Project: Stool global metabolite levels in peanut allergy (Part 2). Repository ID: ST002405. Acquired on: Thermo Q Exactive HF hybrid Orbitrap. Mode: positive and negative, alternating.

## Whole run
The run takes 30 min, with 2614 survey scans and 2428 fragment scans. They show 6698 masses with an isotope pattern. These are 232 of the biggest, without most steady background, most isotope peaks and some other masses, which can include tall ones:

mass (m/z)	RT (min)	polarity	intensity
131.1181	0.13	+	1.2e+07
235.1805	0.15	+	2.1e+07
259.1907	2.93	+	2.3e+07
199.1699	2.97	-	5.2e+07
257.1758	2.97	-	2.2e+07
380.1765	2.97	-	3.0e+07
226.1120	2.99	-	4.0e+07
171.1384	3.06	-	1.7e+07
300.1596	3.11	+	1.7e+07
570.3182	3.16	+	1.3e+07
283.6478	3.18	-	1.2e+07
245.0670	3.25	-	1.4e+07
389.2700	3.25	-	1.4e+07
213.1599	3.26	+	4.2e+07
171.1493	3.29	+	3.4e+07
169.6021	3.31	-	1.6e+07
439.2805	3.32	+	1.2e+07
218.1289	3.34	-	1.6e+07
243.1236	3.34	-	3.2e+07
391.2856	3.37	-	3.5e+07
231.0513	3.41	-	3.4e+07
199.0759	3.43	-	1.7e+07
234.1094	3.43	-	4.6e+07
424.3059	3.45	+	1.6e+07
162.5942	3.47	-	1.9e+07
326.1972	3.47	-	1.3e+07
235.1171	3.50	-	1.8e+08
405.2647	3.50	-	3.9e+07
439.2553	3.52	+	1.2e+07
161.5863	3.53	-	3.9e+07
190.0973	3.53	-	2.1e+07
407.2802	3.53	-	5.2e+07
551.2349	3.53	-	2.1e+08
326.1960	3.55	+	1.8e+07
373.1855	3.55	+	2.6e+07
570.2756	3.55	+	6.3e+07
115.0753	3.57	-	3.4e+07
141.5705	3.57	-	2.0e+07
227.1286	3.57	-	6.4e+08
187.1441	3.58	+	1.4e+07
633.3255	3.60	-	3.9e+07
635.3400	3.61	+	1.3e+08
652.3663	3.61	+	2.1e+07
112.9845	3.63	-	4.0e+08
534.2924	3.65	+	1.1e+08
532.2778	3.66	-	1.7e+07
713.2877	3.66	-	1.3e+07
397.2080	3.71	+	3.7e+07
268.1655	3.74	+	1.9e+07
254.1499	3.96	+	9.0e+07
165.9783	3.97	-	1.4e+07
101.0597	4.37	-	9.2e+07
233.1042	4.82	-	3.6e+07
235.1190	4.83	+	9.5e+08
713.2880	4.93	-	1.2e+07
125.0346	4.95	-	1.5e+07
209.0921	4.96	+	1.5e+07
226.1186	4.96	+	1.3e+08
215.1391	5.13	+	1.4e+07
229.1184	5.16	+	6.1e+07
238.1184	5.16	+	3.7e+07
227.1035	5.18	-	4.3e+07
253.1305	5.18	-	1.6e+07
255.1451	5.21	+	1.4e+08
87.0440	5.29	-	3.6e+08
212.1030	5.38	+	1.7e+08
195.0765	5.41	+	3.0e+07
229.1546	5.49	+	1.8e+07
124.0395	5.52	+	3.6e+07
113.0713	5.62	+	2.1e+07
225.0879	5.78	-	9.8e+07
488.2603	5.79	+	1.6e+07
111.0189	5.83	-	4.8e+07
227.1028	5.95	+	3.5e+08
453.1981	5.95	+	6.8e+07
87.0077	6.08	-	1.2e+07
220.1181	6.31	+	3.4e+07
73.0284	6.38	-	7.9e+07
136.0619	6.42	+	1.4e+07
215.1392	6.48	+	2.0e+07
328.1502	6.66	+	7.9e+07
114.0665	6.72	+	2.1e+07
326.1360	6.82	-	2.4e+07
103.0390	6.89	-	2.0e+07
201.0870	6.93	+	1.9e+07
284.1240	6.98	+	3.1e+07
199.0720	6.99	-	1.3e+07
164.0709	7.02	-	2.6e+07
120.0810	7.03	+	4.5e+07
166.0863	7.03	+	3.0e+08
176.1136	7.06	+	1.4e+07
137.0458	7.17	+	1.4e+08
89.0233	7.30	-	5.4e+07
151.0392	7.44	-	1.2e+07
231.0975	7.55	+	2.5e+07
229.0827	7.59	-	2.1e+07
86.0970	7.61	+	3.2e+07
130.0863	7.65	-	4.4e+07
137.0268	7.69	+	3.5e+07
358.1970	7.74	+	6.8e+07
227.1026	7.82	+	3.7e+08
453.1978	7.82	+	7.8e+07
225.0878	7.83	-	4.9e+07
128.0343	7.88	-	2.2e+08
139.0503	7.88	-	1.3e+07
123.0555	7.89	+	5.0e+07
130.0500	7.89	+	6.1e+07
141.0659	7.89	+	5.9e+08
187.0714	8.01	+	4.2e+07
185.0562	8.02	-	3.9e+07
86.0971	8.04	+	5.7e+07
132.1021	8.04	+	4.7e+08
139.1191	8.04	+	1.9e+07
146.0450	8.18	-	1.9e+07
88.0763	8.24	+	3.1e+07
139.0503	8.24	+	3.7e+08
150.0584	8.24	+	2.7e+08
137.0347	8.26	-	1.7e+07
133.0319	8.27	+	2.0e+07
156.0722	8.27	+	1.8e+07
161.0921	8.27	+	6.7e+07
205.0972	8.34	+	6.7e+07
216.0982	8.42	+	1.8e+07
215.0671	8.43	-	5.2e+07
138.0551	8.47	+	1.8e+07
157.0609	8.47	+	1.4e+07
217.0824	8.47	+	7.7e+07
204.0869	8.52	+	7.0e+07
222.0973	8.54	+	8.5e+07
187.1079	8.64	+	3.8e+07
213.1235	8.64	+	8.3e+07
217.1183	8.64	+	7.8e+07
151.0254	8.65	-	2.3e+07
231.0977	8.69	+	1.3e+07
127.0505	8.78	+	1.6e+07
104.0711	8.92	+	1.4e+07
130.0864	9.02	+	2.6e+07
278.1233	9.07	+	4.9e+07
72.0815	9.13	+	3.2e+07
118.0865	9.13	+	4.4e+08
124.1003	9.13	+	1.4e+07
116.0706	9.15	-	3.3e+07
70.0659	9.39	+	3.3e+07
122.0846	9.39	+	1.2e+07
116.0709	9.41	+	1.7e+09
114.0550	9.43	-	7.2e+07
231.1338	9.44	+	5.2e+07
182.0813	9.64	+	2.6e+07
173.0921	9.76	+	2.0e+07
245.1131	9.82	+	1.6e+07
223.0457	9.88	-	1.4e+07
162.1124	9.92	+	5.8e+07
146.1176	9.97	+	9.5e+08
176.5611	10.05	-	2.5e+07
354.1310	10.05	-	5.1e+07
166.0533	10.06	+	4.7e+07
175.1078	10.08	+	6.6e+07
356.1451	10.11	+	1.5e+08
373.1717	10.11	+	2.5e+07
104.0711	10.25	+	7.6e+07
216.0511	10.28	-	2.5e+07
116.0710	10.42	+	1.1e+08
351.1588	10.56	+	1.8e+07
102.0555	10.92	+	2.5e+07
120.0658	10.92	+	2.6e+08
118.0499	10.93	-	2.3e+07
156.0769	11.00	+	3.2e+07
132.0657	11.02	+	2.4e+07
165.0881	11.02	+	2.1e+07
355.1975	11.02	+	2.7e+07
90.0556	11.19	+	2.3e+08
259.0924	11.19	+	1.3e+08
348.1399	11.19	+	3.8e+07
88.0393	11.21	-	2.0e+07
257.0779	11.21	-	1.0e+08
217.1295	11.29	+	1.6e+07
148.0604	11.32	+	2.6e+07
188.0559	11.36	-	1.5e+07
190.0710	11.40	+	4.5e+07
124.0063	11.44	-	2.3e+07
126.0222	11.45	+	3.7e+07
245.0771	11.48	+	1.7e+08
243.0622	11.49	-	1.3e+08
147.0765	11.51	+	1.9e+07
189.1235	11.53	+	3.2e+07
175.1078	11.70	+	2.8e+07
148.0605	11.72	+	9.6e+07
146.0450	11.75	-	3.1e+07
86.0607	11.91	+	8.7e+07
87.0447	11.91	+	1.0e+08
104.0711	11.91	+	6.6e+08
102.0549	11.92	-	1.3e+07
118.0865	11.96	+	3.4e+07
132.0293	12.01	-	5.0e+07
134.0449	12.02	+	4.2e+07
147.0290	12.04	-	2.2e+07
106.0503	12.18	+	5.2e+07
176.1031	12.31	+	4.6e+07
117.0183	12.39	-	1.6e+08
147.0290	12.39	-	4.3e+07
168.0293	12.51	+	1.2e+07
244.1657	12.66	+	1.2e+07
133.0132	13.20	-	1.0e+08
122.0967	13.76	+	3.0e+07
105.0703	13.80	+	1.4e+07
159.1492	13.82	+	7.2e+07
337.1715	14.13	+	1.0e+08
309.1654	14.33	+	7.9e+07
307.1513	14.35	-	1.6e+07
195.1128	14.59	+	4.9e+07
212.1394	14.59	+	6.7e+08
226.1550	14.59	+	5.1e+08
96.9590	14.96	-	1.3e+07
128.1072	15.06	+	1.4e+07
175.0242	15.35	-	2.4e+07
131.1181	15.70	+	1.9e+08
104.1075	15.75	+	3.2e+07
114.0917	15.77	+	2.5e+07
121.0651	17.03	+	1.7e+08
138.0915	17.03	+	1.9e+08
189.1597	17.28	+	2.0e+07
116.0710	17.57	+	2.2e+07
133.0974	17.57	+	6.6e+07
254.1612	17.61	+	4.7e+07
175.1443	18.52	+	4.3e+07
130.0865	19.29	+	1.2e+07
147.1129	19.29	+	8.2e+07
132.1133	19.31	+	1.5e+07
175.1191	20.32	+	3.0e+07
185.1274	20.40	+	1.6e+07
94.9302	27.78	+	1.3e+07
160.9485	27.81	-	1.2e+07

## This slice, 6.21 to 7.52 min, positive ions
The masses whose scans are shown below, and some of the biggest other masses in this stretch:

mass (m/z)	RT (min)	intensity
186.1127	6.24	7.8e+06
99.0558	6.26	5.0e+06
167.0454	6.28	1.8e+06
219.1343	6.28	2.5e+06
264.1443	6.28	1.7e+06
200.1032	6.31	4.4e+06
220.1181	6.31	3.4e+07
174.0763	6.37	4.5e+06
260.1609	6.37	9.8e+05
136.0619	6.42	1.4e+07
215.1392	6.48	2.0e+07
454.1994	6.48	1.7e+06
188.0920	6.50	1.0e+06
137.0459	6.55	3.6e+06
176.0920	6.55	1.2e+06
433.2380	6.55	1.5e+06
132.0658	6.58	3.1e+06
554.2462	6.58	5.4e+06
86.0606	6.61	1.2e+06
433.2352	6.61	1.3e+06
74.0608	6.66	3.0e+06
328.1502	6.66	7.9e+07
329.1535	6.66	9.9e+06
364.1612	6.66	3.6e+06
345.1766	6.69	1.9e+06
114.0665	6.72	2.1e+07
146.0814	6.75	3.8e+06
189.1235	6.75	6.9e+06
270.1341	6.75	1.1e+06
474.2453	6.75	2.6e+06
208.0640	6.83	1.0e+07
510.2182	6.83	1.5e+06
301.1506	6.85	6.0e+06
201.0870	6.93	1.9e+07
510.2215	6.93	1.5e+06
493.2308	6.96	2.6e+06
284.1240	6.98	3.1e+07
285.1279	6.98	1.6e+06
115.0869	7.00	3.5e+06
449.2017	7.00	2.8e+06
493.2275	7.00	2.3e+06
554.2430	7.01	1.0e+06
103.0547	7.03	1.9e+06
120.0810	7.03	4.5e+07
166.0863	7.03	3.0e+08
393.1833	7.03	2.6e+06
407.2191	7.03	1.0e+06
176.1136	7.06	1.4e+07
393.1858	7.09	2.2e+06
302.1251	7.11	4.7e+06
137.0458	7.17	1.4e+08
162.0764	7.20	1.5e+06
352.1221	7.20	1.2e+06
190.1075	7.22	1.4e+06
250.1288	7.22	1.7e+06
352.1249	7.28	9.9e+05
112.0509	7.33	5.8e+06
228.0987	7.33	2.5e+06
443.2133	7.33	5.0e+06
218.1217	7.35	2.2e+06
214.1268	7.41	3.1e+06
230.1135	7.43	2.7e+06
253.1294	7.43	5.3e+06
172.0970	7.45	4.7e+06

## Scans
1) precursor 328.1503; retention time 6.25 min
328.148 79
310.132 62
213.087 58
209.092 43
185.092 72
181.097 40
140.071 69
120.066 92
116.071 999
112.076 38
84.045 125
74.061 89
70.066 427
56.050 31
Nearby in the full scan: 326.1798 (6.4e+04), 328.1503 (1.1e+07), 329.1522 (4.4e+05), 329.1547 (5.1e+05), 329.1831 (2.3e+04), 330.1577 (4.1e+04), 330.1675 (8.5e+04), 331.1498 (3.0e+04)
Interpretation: Ion C14H22N3O6+, likely [M+H]+ of C14H21N3O6; structure open.
Ranked candidates:
- CC(O)C(NC(=O)C1CCC(=O)N1)C(=O)N1CCCC1C(=O)O as [M+H]+ (in silico) 16%
- Glu-Thr-Pro, CC(O)C(NC(=O)C(N)CCC(=O)O)C(=O)N1CCCC1C(=O)O as [M+H-H2O]+ 5%
- something else 79%
Fragment ions:
- 70.066: C4H8N+
- 74.061: C3H8NO+
- 84.045: C4H6NO+
- 116.071: C5H10NO2+
- 120.066: C4H10NO3+
- 140.071: C7H10NO2+
- 185.092: C8H13N2O3+
- 209.092: C10H13N2O3+
- 213.087: C9H13N2O4+
- 328.148: C14H22N3O6+ (precursor)

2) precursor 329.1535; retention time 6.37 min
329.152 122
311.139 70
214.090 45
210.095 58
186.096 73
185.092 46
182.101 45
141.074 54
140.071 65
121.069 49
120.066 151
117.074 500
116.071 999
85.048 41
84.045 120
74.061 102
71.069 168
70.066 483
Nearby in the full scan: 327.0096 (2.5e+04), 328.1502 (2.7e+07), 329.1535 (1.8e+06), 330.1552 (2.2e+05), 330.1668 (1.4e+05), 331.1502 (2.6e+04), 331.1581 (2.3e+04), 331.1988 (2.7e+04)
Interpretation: Ion formula probably C14H22N3O6+. The selected precursor is its M+1 isotope peak.

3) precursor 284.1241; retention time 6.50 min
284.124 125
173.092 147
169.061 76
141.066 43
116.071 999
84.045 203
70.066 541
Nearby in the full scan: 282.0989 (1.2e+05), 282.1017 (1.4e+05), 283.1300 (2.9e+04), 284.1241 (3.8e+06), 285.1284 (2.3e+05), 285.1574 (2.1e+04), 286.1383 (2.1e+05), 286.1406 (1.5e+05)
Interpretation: [M+H]+ of C12H17N3O5; a weak lead is O=C1CCC(C(=O)NCC(=O)N2CCCC2C(=O)O)N1 or something close to it.
Ranked candidates for C12H17N3O5 [M+H]+:
- O=C1CCC(C(=O)NCC(=O)N2CCCC2C(=O)O)N1 37%
- Cyclopetide 2, O=C(O)CCC1N=C(O)C2CCCN2C(=O)CN=C1O 5%
- something else 58%
Fragment ions:
- 70.066: C4H8N+
- 84.045: C4H6NO+
- 116.071: C5H10NO2+
- 141.066: C6H9N2O2+
- 169.061: C7H9N2O3+
- 173.092: C7H13N2O3+
- 284.124: C12H18N3O5+ (precursor)

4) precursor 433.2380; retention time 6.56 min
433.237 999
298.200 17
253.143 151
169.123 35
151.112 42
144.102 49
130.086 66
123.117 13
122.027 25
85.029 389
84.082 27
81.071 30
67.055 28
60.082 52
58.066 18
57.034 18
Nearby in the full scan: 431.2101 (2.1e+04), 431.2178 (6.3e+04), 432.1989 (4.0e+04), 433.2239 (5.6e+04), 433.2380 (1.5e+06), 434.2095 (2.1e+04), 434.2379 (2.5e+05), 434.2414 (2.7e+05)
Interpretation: Ion C20H37N2O6S+, likely [M+H]+ of C20H36N2O6S; structure open.
Ranked candidates for C20H36N2O6S [M+H]+:
- CCCCCC=CC(CC(=O)OC(CC(=O)[O-])C[N+](C)(C)C)SCC(N)C(=O)O (in silico) 14%
- CCCCCC=CC(CC(=O)OC(CCC(=O)[O-])[N+](C)(C)C)SCC(N)C(=O)O (in silico) 3%
- something else 83%
Fragment ions:
- 57.034: C3H5O+
- 58.066: C3H8N+
- 60.082: C3H10N+
- 67.055: C5H7+
- 81.071: C6H9+
- 84.082: C5H10N+
- 85.029: C4H5O2+
- 122.027: C3H8NO2S+
- 130.086: C6H12NO2+
- 144.102: C7H14NO2+
- 151.112: C10H15O+
- 169.123: C10H17O2+
- 253.143: C14H21O4+
- 433.237: C20H37N2O6S+ (precursor)

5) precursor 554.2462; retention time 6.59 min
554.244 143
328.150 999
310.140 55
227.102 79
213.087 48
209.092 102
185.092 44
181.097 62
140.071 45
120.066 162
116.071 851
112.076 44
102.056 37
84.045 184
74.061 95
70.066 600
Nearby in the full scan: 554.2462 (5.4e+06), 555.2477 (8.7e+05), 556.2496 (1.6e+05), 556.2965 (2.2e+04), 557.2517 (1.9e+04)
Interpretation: Ion C24H36N5O10+, likely [M+H]+ of C24H35N5O10; structure open.
Ranked candidates for C24H35N5O10 [M+H]+:
- CC(O)C(NC(=O)C(CCC(=O)O)NC(=O)C1CCCN1C(=O)C1CCC(=O)N1)C(=O)N1CCCC1C(=O)O (in silico) 11%
- something else 89%
Fragment ions:
- 70.066: C4H8N+
- 74.061: C3H8NO+
- 84.045: C4H6NO+
- 112.076: C6H10NO+
- 116.071: C5H10NO2+
- 120.066: C4H10NO3+
- 140.071: C7H10NO2+
- 181.097: C9H13N2O2+
- 185.092: C8H13N2O3+
- 209.092: C10H13N2O3+
- 213.087: C9H13N2O4+
- 227.102: C10H15N2O4+
- 310.140: C14H20N3O5+
- 328.150: C14H22N3O6+
- 554.244: C24H36N5O10+ (precursor)

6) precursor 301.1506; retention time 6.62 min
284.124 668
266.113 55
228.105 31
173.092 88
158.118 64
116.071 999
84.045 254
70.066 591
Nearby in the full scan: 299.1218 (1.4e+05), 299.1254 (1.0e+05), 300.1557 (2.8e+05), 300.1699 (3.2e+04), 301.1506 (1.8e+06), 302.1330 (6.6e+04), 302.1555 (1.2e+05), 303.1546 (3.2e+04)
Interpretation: Ion C12H21N4O5+, likely [M+NH4]+ of C12H17N3O5; structure open.
Ranked candidates:
- O=C1CCC(C(=O)NCC(=O)N2CCCC2C(=O)O)N1 as [M+NH4]+ 48%
- Gln-Gly-Pro, NC(=O)CCC(N)C(=O)NCC(=O)N1CCCC1C(=O)O as [M+H]+ 14%
- Cyclopetide 2, O=C(O)CCC1N=C(O)C2CCCN2C(=O)CN=C1O as [M+NH4]+ 3%
- something else 35%
Fragment ions:
- 70.066: C4H8N+
- 84.045: C4H6NO+
- 116.071: C5H10NO2+
- 158.118: C8H16NO2+
- 173.092: C7H13N2O3+
- 266.113: C12H16N3O4+
- 284.124: C12H18N3O5+

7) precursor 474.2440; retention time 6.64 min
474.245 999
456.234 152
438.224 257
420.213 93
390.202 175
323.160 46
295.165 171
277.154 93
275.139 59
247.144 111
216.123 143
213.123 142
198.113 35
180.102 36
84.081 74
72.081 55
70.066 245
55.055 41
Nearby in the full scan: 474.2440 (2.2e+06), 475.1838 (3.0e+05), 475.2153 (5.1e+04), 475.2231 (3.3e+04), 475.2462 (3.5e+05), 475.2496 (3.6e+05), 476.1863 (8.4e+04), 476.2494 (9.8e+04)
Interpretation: Ion C21H36N3O9+, likely [M+H]+ of C21H35N3O9; structure open.
Ranked candidates for C21H35N3O9 [M+H]+:
- CC(C)C(NCC(=O)C(O)C(O)C(O)CO)C(=O)N1CCCC1C(=O)N1CCCC1C(=O)O (in silico) 21%
- something else 79%
Fragment ions:
- 55.055: C4H7+
- 70.066: C4H8N+
- 72.081: C4H10N+
- 84.081: C5H10N+
- 180.102: C10H14NO2+
- 198.113: C10H16NO3+
- 213.123: C10H17N2O3+
- 216.123: C10H18NO4+
- 247.144: C14H19N2O2+
- 277.154: C15H21N2O3+
- 295.165: C15H23N2O4+
- 323.160: C16H23N2O5+
- 390.202: C20H28N3O5+
- 420.213: C21H30N3O6+
- 438.224: C21H32N3O7+
- 456.234: C21H34N3O8+
- 474.245: C21H36N3O9+ (precursor)

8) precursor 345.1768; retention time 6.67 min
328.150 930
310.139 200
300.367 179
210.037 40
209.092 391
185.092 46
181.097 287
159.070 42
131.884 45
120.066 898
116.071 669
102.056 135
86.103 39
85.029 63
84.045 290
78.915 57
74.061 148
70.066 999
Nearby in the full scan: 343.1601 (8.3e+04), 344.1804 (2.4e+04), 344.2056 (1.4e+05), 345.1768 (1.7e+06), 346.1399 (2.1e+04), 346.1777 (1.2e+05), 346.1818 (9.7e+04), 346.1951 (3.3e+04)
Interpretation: This mass peaks at the same time as that of scan 1, and the two masses fit one molecule, C14H21N3O6, as [M+H]+ there and [M+NH4]+ here. So this ion is probably C14H25N4O6+.
Ranked candidates for C14H21N3O6 [M+NH4]+:
- CC(O)C(NC(=O)C1CCCN1C(=O)C1CCC(=O)N1)C(=O)O (in silico) 7%
- CC(O)C(NC(=O)C1CCC(=O)N1)C(=O)N1CCCC1C(=O)O (in silico) 5%
- something else 88%
Fragment ions:
- 70.066: C4H8N+
- 74.061: C3H8NO+
- 84.045: C4H6NO+
- 85.029: C4H5O2+
- 102.056: C4H8NO2+
- 116.071: C5H10NO2+
- 120.066: C4H10NO3+
- 181.097: C9H13N2O2+
- 185.092: C8H13N2O3+
- 209.092: C10H13N2O3+
- 310.139: C14H20N3O5+
- 328.150: C14H22N3O6+

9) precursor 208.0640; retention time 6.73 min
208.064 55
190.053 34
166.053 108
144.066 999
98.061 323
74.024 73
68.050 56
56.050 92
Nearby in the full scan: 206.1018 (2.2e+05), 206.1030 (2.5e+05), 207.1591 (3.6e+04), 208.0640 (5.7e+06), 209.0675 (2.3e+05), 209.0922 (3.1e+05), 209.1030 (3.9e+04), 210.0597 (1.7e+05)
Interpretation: [M+H]+ of C7H13NO4S; best candidate, uncertain: N-Acetylmethionine sulfoxide, CC(=O)NC(CCS(C)=O)C(=O)O.
Ranked candidates for C7H13NO4S [M+H]+:
- N-Acetylmethionine sulfoxide, CC(=O)NC(CCS(C)=O)C(=O)O 65%
- something else 35%
Fragment ions:
- 56.050: C3H6N+
- 68.050: C4H6N+
- 74.024: C2H4NO2+
- 98.061: C5H8NO+
- 144.066: C6H10NO3+
- 166.053: C5H12NO3S+
- 208.064: C7H14NO4S+ (precursor)

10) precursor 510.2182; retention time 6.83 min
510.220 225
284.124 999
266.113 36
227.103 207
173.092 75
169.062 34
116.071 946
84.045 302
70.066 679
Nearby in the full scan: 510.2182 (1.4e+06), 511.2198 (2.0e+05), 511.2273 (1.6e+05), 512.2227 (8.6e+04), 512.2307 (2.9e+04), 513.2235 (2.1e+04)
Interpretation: Small ions: 173.092 C7H13N2O3+, 116.071 C5H10NO2+, 84.045 C4H6NO+, 70.066 C4H8N+. Often a marker: 84.045 (glutamate or glutamine fragment), 70.066 (proline immonium); isomers are possible.

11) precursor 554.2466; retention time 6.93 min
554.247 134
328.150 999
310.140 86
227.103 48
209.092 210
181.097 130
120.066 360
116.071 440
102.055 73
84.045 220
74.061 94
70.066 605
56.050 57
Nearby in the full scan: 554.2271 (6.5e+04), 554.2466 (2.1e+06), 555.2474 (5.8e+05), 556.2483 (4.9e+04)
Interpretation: Ion C24H36N5O10+, likely [M+H]+ of C24H35N5O10; structure open.
Ranked candidates for C24H35N5O10 [M+H]+:
- CC(O)C(NC(=O)C(CCC(=O)O)NC(=O)C1CCCN1C(=O)C1CCC(=O)N1)C(=O)N1CCCC1C(=O)O (in silico) 11%
- something else 89%
Fragment ions:
- 56.050: C3H6N+
- 70.066: C4H8N+
- 74.061: C3H8NO+
- 84.045: C4H6NO+
- 102.055: C4H8NO2+
- 116.071: C5H10NO2+
- 120.066: C4H10NO3+
- 181.097: C9H13N2O2+
- 209.092: C10H13N2O3+
- 227.103: C10H15N2O4+
- 310.140: C14H20N3O5+
- 328.150: C14H22N3O6+
- 554.247: C24H36N5O10+ (precursor)

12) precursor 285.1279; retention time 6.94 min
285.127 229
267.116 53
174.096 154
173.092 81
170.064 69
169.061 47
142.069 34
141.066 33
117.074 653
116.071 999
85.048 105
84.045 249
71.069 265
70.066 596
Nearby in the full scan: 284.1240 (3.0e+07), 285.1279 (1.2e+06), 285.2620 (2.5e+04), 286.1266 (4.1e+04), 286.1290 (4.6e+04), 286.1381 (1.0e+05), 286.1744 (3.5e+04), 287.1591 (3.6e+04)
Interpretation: Small ions: 173.092 C7H13N2O3+, 116.071 C5H10NO2+, 84.045 C4H6NO+, 70.066 C4H8N+. Often a marker: 84.045 (glutamate or glutamine fragment), 70.066 (proline immonium); isomers are possible.

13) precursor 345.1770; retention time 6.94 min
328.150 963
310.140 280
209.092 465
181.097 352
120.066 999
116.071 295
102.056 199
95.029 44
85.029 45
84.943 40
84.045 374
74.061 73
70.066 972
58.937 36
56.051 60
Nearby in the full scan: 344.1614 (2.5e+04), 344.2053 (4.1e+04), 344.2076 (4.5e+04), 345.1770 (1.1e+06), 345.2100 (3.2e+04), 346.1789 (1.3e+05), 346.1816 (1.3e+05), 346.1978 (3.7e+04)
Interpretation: This mass peaks at the same time as that of scan 1, and together they fit one molecule, C14H21N3O6, as [M+H]+ there and [M+NH4]+ here. That would make the ion C14H25N4O6+.
Ranked candidates for C14H21N3O6 [M+NH4]+:
- CC(O)C(NC(=O)C1CCCN1C(=O)C1CCC(=O)N1)C(=O)O (in silico) 7%
- CC(O)C(NC(=O)C1CCC(=O)N1)C(=O)N1CCCC1C(=O)O (in silico) 5%
- something else 88%
Fragment ions:
- 56.051: C3H6N+
- 70.066: C4H8N+
- 74.061: C3H8NO+
- 84.045: C4H6NO+
- 85.029: C4H5O2+
- 102.056: C4H8NO2+
- 116.071: C5H10NO2+
- 120.066: C4H10NO3+
- 181.097: C9H13N2O2+
- 209.092: C10H13N2O3+
- 310.140: C14H20N3O5+
- 328.150: C14H22N3O6+

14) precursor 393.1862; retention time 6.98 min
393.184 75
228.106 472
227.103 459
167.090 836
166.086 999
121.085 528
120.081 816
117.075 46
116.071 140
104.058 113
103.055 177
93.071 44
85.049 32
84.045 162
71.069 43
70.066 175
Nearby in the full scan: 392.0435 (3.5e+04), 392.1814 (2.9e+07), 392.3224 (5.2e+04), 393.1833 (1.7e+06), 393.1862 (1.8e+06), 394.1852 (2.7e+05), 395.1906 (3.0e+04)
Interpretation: Small ions: 120.081 C8H10N+, 116.071 C5H10NO2+, 103.055 C8H7+, 84.045 C4H6NO+, 70.066 C4H8N+. Often a marker: 120.081 (phenylalanine immonium), 84.045 (glutamate or glutamine fragment), 70.066 (proline immonium); isomers are possible.

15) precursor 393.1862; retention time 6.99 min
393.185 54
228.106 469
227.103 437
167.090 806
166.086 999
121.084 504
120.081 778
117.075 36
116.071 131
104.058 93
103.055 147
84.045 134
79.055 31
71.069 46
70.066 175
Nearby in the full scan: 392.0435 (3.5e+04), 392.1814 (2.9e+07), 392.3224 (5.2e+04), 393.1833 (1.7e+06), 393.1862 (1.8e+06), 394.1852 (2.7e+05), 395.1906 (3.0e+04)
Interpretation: Small ions: 120.081 C8H10N+, 116.071 C5H10NO2+, 103.055 C8H7+, 84.045 C4H6NO+, 70.066 C4H8N+. Often a marker: 120.081 (phenylalanine immonium), 70.066 (proline immonium); isomers are possible.

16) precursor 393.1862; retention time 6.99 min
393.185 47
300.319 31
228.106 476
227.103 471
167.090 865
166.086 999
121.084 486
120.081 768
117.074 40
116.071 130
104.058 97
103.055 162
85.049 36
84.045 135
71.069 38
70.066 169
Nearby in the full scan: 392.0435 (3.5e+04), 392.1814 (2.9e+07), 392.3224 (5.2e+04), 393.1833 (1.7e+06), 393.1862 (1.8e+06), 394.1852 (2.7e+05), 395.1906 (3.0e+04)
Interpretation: Small ions: 120.081 C8H10N+, 116.071 C5H10NO2+, 103.055 C8H7+, 84.045 C4H6NO+, 70.066 C4H8N+. Often a marker: 120.081 (phenylalanine immonium), 70.066 (proline immonium); isomers are possible.

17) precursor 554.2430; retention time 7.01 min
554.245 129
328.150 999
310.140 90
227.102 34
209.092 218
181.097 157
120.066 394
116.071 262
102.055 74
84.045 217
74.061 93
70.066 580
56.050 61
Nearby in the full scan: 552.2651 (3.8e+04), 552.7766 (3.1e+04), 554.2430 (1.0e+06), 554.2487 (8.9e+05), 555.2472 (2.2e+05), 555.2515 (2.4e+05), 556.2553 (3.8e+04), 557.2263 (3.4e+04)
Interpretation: Ion C24H36N5O10+, likely [M+H]+ of C24H35N5O10; structure open.
Ranked candidates for C24H35N5O10 [M+H]+:
- CC(O)C(NC(=O)C(CCC(=O)O)NC(=O)C1CCCN1C(=O)C1CCC(=O)N1)C(=O)N1CCCC1C(=O)O (in silico) 11%
- something else 89%
Fragment ions:
- 56.050: C3H6N+
- 70.066: C4H8N+
- 74.061: C3H8NO+
- 84.045: C4H6NO+
- 102.055: C4H8NO2+
- 116.071: C5H10NO2+
- 120.066: C4H10NO3+
- 181.097: C9H13N2O2+
- 209.092: C10H13N2O3+
- 310.140: C14H20N3O5+
- 328.150: C14H22N3O6+
- 554.245: C24H36N5O10+ (precursor)

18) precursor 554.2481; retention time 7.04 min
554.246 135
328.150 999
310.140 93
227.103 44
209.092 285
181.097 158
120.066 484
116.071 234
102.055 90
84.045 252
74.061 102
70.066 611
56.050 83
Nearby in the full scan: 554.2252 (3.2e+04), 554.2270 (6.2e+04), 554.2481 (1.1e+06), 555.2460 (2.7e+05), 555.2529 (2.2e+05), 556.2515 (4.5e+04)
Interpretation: Ion C24H36N5O10+, likely [M+H]+ of C24H35N5O10; structure open.
Ranked candidates for C24H35N5O10 [M+H]+:
- CC(O)C(NC(=O)C(CCC(=O)O)NC(=O)C1CCCN1C(=O)C1CCC(=O)N1)C(=O)N1CCCC1C(=O)O (in silico) 11%
- something else 89%
Fragment ions:
- 56.050: C3H6N+
- 70.066: C4H8N+
- 74.061: C3H8NO+
- 84.045: C4H6NO+
- 102.055: C4H8NO2+
- 116.071: C5H10NO2+
- 120.066: C4H10NO3+
- 181.097: C9H13N2O2+
- 209.092: C10H13N2O3+
- 227.103: C10H15N2O4+
- 310.140: C14H20N3O5+
- 328.150: C14H22N3O6+
- 554.246: C24H36N5O10+ (precursor)

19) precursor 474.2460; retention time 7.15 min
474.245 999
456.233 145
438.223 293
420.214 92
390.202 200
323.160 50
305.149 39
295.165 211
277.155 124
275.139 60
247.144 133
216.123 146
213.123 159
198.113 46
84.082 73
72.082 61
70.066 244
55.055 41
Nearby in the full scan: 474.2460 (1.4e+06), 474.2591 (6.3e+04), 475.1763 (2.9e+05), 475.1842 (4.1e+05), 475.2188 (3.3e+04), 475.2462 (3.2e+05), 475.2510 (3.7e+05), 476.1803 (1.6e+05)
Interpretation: Ion C21H36N3O9+, likely [M+H]+ of C21H35N3O9; structure open.
Ranked candidates for C21H35N3O9 [M+H]+:
- CC(C)C(NCC(=O)C(O)C(O)C(O)CO)C(=O)N1CCCC1C(=O)N1CCCC1C(=O)O (in silico) 21%
- something else 79%
Fragment ions:
- 55.055: C4H7+
- 70.066: C4H8N+
- 72.082: C4H10N+
- 84.082: C5H10N+
- 198.113: C10H16NO3+
- 213.123: C10H17N2O3+
- 216.123: C10H18NO4+
- 247.144: C14H19N2O2+
- 277.155: C15H21N2O3+
- 295.165: C15H23N2O4+
- 323.160: C16H23N2O5+
- 390.202: C20H28N3O5+
- 420.214: C21H30N3O6+
- 438.223: C21H32N3O7+
- 474.245: C21H36N3O9+ (precursor)

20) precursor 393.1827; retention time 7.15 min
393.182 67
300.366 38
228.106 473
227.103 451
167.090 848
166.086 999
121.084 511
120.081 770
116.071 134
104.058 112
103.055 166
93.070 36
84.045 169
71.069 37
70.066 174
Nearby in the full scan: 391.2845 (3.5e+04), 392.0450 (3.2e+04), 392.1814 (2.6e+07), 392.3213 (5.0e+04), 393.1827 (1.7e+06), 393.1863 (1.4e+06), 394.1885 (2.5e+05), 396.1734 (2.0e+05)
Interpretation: Small ions: 120.081 C8H10N+, 116.071 C5H10NO2+, 103.055 C8H7+, 84.045 C4H6NO+, 70.066 C4H8N+. Often a marker: 120.081 (phenylalanine immonium), 84.045 (glutamate or glutamine fragment), 70.066 (proline immonium); isomers are possible.

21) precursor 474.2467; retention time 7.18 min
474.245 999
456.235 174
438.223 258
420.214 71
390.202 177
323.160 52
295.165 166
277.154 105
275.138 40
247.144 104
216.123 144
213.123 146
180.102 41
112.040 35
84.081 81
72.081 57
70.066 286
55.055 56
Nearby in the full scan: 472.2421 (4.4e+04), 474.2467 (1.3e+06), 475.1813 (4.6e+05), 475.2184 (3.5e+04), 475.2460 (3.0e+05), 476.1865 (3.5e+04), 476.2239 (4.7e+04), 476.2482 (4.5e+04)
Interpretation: Ion C21H36N3O9+, likely [M+H]+ of C21H35N3O9; structure open.
Ranked candidates for C21H35N3O9 [M+H]+:
- CC(C)C(NCC(=O)C(O)C(O)C(O)CO)C(=O)N1CCCC1C(=O)N1CCCC1C(=O)O (in silico) 21%
- something else 79%
Fragment ions:
- 55.055: C4H7+
- 70.066: C4H8N+
- 72.081: C4H10N+
- 84.081: C5H10N+
- 112.040: C5H6NO2+
- 180.102: C10H14NO2+
- 213.123: C10H17N2O3+
- 216.123: C10H18NO4+
- 247.144: C14H19N2O2+
- 277.154: C15H21N2O3+
- 295.165: C15H23N2O4+
- 323.160: C16H23N2O5+
- 390.202: C20H28N3O5+
- 420.214: C21H30N3O6+
- 438.223: C21H32N3O7+
- 456.235: C21H34N3O8+
- 474.245: C21H36N3O9+ (precursor)

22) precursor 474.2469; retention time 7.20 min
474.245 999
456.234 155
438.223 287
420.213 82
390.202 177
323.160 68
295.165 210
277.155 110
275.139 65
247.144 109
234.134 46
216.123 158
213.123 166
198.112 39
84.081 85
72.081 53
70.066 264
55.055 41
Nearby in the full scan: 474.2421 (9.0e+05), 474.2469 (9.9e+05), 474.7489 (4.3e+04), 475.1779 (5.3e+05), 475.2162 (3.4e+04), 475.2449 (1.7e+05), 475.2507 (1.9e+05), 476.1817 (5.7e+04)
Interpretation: Ion C21H36N3O9+, likely [M+H]+ of C21H35N3O9; structure open.
Ranked candidates for C21H35N3O9 [M+H]+:
- CC(C)C(NCC(=O)C(O)C(O)C(O)CO)C(=O)N1CCCC1C(=O)N1CCCC1C(=O)O (in silico) 21%
- something else 79%
Fragment ions:
- 55.055: C4H7+
- 70.066: C4H8N+
- 72.081: C4H10N+
- 84.081: C5H10N+
- 198.112: C10H16NO3+
- 213.123: C10H17N2O3+
- 216.123: C10H18NO4+
- 234.134: C10H20NO5+
- 247.144: C14H19N2O2+
- 277.155: C15H21N2O3+
- 295.165: C15H23N2O4+
- 323.160: C16H23N2O5+
- 390.202: C20H28N3O5+
- 420.213: C21H30N3O6+
- 438.223: C21H32N3O7+
- 456.234: C21H34N3O8+
- 474.245: C21H36N3O9+ (precursor)

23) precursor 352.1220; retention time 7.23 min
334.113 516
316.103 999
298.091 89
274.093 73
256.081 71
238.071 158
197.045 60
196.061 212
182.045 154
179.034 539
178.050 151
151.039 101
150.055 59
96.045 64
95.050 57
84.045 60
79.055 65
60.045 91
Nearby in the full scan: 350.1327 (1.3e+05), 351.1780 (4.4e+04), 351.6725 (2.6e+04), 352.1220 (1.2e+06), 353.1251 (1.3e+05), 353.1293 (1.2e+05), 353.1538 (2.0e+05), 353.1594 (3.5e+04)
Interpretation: [M+H]+ of C13H21NO10; a weak lead is N-Acetyl-9-O-acetylneuraminic acid, CC(=O)NC1C(O)CC(O)(C(=O)O)OC1C(O)C(O)COC(C)=O or something close to it.
Ranked candidates for C13H21NO10 [M+H]+:
- N-Acetyl-9-O-acetylneuraminic acid, CC(=O)NC1C(O)CC(O)(C(=O)O)OC1C(O)C(O)COC(C)=O 38%
- 7-O-Acetyl-N-acetylneuraminic acid, CC(=O)NC1C(O)CC(O)(C(=O)O)OC1C(OC(C)=O)C(O)CO 7%
- CC(=O)OCC(O)C(O)C1OC(O)(C(=O)O)CC(O)(C(C)=O)C1N 4%
- CC(=O)NC1C(OC(C)=O)CC(O)(C(=O)O)OC1C(O)C(O)CO 4%
- something else 47%
Fragment ions:
- 60.045: C2H6NO+
- 79.055: C6H7+
- 84.045: C4H6NO+
- 95.050: C6H7O+
- 96.045: C5H6NO+
- 150.055: C8H8NO2+
- 151.039: C8H7O3+
- 178.050: C9H8NO3+
- 179.034: C9H7O4+
- 182.045: C8H8NO4+
- 238.071: C11H12NO5+
- 256.081: C11H14NO6+
- 274.093: C11H16NO7+
- 298.091: C13H16NO7+
- 316.103: C13H18NO8+
- 334.113: C13H20NO9+

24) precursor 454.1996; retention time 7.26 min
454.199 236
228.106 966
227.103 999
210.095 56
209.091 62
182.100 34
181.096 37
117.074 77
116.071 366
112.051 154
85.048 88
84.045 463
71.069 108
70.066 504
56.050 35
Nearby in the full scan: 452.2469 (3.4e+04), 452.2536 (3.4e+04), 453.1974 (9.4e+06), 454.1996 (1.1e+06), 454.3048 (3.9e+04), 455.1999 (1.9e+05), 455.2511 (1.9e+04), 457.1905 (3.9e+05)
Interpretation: Small ions: 116.071 C5H10NO2+, 112.051 C4H6N3O+, 84.045 C4H6NO+, 70.066 C4H8N+. Often a marker: 84.045 (glutamate or glutamine fragment), 70.066 (proline immonium); isomers are possible.

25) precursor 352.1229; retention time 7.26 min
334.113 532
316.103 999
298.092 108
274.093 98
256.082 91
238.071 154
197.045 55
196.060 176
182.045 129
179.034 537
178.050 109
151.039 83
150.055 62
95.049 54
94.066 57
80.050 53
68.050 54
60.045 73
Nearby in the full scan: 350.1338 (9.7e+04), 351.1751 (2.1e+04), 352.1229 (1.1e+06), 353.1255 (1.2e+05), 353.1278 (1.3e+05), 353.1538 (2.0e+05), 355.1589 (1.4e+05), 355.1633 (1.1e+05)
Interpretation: [M+H]+ of C13H21NO10; a weak lead is N-Acetyl-9-O-acetylneuraminic acid, CC(=O)NC1C(O)CC(O)(C(=O)O)OC1C(O)C(O)COC(C)=O or something close to it.
Ranked candidates for C13H21NO10 [M+H]+:
- N-Acetyl-9-O-acetylneuraminic acid, CC(=O)NC1C(O)CC(O)(C(=O)O)OC1C(O)C(O)COC(C)=O 38%
- 7-O-Acetyl-N-acetylneuraminic acid, CC(=O)NC1C(O)CC(O)(C(=O)O)OC1C(OC(C)=O)C(O)CO 7%
- CC(=O)OCC(O)C(O)C1OC(O)(C(=O)O)CC(O)(C(C)=O)C1N 4%
- CC(=O)NC1C(OC(C)=O)CC(O)(C(=O)O)OC1C(O)C(O)CO 4%
- something else 47%
Fragment ions:
- 60.045: C2H6NO+
- 68.050: C4H6N+
- 80.050: C5H6N+
- 94.066: C6H8N+
- 95.049: C6H7O+
- 150.055: C8H8NO2+
- 151.039: C8H7O3+
- 178.050: C9H8NO3+
- 179.034: C9H7O4+
- 182.045: C8H8NO4+
- 238.071: C11H12NO5+
- 256.082: C11H14NO6+
- 274.093: C11H16NO7+
- 298.092: C13H16NO7+
- 316.103: C13H18NO8+
- 334.113: C13H20NO9+

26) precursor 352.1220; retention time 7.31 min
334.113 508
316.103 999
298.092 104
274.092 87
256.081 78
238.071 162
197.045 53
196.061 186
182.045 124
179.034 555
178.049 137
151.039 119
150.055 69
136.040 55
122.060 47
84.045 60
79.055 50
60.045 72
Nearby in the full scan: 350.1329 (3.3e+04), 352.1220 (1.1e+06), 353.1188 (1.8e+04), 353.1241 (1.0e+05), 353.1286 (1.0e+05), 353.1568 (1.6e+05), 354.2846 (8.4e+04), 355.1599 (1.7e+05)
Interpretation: [M+H]+ of C13H21NO10; a weak lead is N-Acetyl-9-O-acetylneuraminic acid, CC(=O)NC1C(O)CC(O)(C(=O)O)OC1C(O)C(O)COC(C)=O or something close to it. Likely class: Organooxygen compounds.
Ranked candidates for C13H21NO10 [M+H]+:
- N-Acetyl-9-O-acetylneuraminic acid, CC(=O)NC1C(O)CC(O)(C(=O)O)OC1C(O)C(O)COC(C)=O 38%
- 7-O-Acetyl-N-acetylneuraminic acid, CC(=O)NC1C(O)CC(O)(C(=O)O)OC1C(OC(C)=O)C(O)CO 7%
- CC(=O)OCC(O)C(O)C1OC(O)(C(=O)O)CC(O)(C(C)=O)C1N 4%
- CC(=O)NC1C(OC(C)=O)CC(O)(C(=O)O)OC1C(O)C(O)CO 4%
- something else 47%
Fragment ions:
- 60.045: C2H6NO+
- 79.055: C6H7+
- 84.045: C4H6NO+
- 122.060: C7H8NO+
- 136.040: C7H6NO2+
- 150.055: C8H8NO2+
- 151.039: C8H7O3+
- 178.049: C9H8NO3+
- 179.034: C9H7O4+
- 182.045: C8H8NO4+
- 238.071: C11H12NO5+
- 256.081: C11H14NO6+
- 274.092: C11H16NO7+
- 298.092: C13H16NO7+
- 316.103: C13H18NO8+
- 334.113: C13H20NO9+

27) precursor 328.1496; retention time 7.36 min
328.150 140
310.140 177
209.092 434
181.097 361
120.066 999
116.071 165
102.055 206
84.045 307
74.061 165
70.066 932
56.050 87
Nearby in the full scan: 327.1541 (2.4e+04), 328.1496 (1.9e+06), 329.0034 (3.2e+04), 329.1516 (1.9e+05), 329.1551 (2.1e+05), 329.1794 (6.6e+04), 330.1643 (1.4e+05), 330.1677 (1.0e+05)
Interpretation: Ion C14H22N3O6+, likely [M+H]+ of C14H21N3O6; structure open.
Fragment ions:
- 56.050: C3H6N+
- 70.066: C4H8N+
- 74.061: C3H8NO+
- 84.045: C4H6NO+
- 102.055: C4H8NO2+
- 116.071: C5H10NO2+
- 120.066: C4H10NO3+
- 181.097: C9H13N2O2+
- 209.092: C10H13N2O3+
- 310.140: C14H20N3O5+
- 328.150: C14H22N3O6+ (precursor)

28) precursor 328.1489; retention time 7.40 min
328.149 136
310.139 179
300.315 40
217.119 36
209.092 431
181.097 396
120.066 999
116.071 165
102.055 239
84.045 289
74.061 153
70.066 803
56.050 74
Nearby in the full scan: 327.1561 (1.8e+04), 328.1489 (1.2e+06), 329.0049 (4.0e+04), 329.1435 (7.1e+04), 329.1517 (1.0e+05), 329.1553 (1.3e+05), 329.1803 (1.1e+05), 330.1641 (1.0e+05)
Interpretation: Ion C14H22N3O6+, likely [M+H]+ of C14H21N3O6; structure open.
Fragment ions:
- 56.050: C3H6N+
- 70.066: C4H8N+
- 74.061: C3H8NO+
- 84.045: C4H6NO+
- 102.055: C4H8NO2+
- 116.071: C5H10NO2+
- 120.066: C4H10NO3+
- 181.097: C9H13N2O2+
- 209.092: C10H13N2O3+
- 328.149: C14H22N3O6+ (precursor)

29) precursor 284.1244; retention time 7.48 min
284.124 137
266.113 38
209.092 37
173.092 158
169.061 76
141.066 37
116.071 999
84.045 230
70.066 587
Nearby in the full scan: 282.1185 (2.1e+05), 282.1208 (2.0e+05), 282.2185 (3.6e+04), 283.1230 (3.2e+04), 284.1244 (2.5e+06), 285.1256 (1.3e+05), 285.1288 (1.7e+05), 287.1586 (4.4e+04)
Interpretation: [M+H]+ of C12H17N3O5; a weak lead is O=C1CCC(C(=O)NCC(=O)N2CCCC2C(=O)O)N1 or something close to it.
Ranked candidates for C12H17N3O5 [M+H]+:
- O=C1CCC(C(=O)NCC(=O)N2CCCC2C(=O)O)N1 37%
- Cyclopetide 2, O=C(O)CCC1N=C(O)C2CCCN2C(=O)CN=C1O 5%
- something else 58%
Fragment ions:
- 70.066: C4H8N+
- 84.045: C4H6NO+
- 116.071: C5H10NO2+
- 169.061: C7H9N2O3+
- 173.092: C7H13N2O3+
- 284.124: C12H18N3O5+ (precursor)

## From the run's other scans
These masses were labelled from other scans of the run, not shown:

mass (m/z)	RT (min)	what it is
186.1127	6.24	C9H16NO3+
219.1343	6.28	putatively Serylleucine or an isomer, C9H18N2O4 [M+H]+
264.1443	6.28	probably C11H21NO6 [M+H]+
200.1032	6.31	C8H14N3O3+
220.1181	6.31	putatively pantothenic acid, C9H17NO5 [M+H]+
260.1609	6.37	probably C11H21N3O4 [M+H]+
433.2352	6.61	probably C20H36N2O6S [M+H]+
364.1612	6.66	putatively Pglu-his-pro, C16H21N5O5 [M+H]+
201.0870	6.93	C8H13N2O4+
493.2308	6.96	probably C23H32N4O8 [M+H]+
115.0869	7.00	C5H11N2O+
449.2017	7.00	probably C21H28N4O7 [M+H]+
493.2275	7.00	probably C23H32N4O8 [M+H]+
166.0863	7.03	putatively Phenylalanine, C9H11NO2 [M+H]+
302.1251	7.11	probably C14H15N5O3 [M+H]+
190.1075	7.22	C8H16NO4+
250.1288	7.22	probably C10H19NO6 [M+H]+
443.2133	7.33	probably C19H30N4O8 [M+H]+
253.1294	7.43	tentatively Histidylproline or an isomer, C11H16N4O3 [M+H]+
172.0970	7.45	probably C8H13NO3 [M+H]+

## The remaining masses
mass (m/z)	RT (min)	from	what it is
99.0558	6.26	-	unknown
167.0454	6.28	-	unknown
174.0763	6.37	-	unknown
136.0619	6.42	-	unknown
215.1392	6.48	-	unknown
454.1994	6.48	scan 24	unknown
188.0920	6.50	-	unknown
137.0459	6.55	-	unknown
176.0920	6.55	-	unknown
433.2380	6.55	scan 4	probably C20H36N2O6S [M+H]+
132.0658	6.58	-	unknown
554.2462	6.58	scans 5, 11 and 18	probably C24H35N5O10 [M+H]+
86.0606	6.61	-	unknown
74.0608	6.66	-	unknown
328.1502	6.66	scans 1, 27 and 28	probably C14H21N3O6 [M+H]+
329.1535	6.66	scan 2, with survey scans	probably an isotope peak of 328.1502
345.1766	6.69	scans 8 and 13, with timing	probably [M+NH4]+ of the molecule that gives 328.1502 (C14H21N3O6)
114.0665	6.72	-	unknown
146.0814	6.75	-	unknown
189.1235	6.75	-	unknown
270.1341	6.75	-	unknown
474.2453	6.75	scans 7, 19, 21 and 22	probably C21H35N3O9 [M+H]+
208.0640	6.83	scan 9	tentatively N-Acetylmethionine sulfoxide, C7H13NO4S [M+H]+
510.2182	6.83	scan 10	unknown
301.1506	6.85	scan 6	probably C12H17N3O5 [M+NH4]+
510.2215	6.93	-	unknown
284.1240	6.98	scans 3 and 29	tentatively O=C1CCC(C(=O)NCC(=O)N2CCCC2C(=O)O)N1 or an isomer, C12H17N3O5 [M+H]+
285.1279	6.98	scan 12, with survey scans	probably an isotope peak of 284.1240
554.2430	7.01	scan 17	probably C24H35N5O10 [M+H]+
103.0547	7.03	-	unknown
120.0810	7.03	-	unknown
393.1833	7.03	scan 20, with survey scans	probably an isotope peak of 392.1813
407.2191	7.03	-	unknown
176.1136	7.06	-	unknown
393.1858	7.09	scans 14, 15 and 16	unknown
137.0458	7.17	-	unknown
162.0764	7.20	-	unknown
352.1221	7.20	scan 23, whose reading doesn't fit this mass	unknown
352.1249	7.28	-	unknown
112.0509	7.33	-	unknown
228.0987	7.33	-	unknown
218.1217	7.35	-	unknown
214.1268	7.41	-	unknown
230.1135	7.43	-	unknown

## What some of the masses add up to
- At 6.66 min, 2 masses probably come from one molecule, C14H21N3O6: 328.1502 [M+H]+ and 345.1766 [M+NH4]+.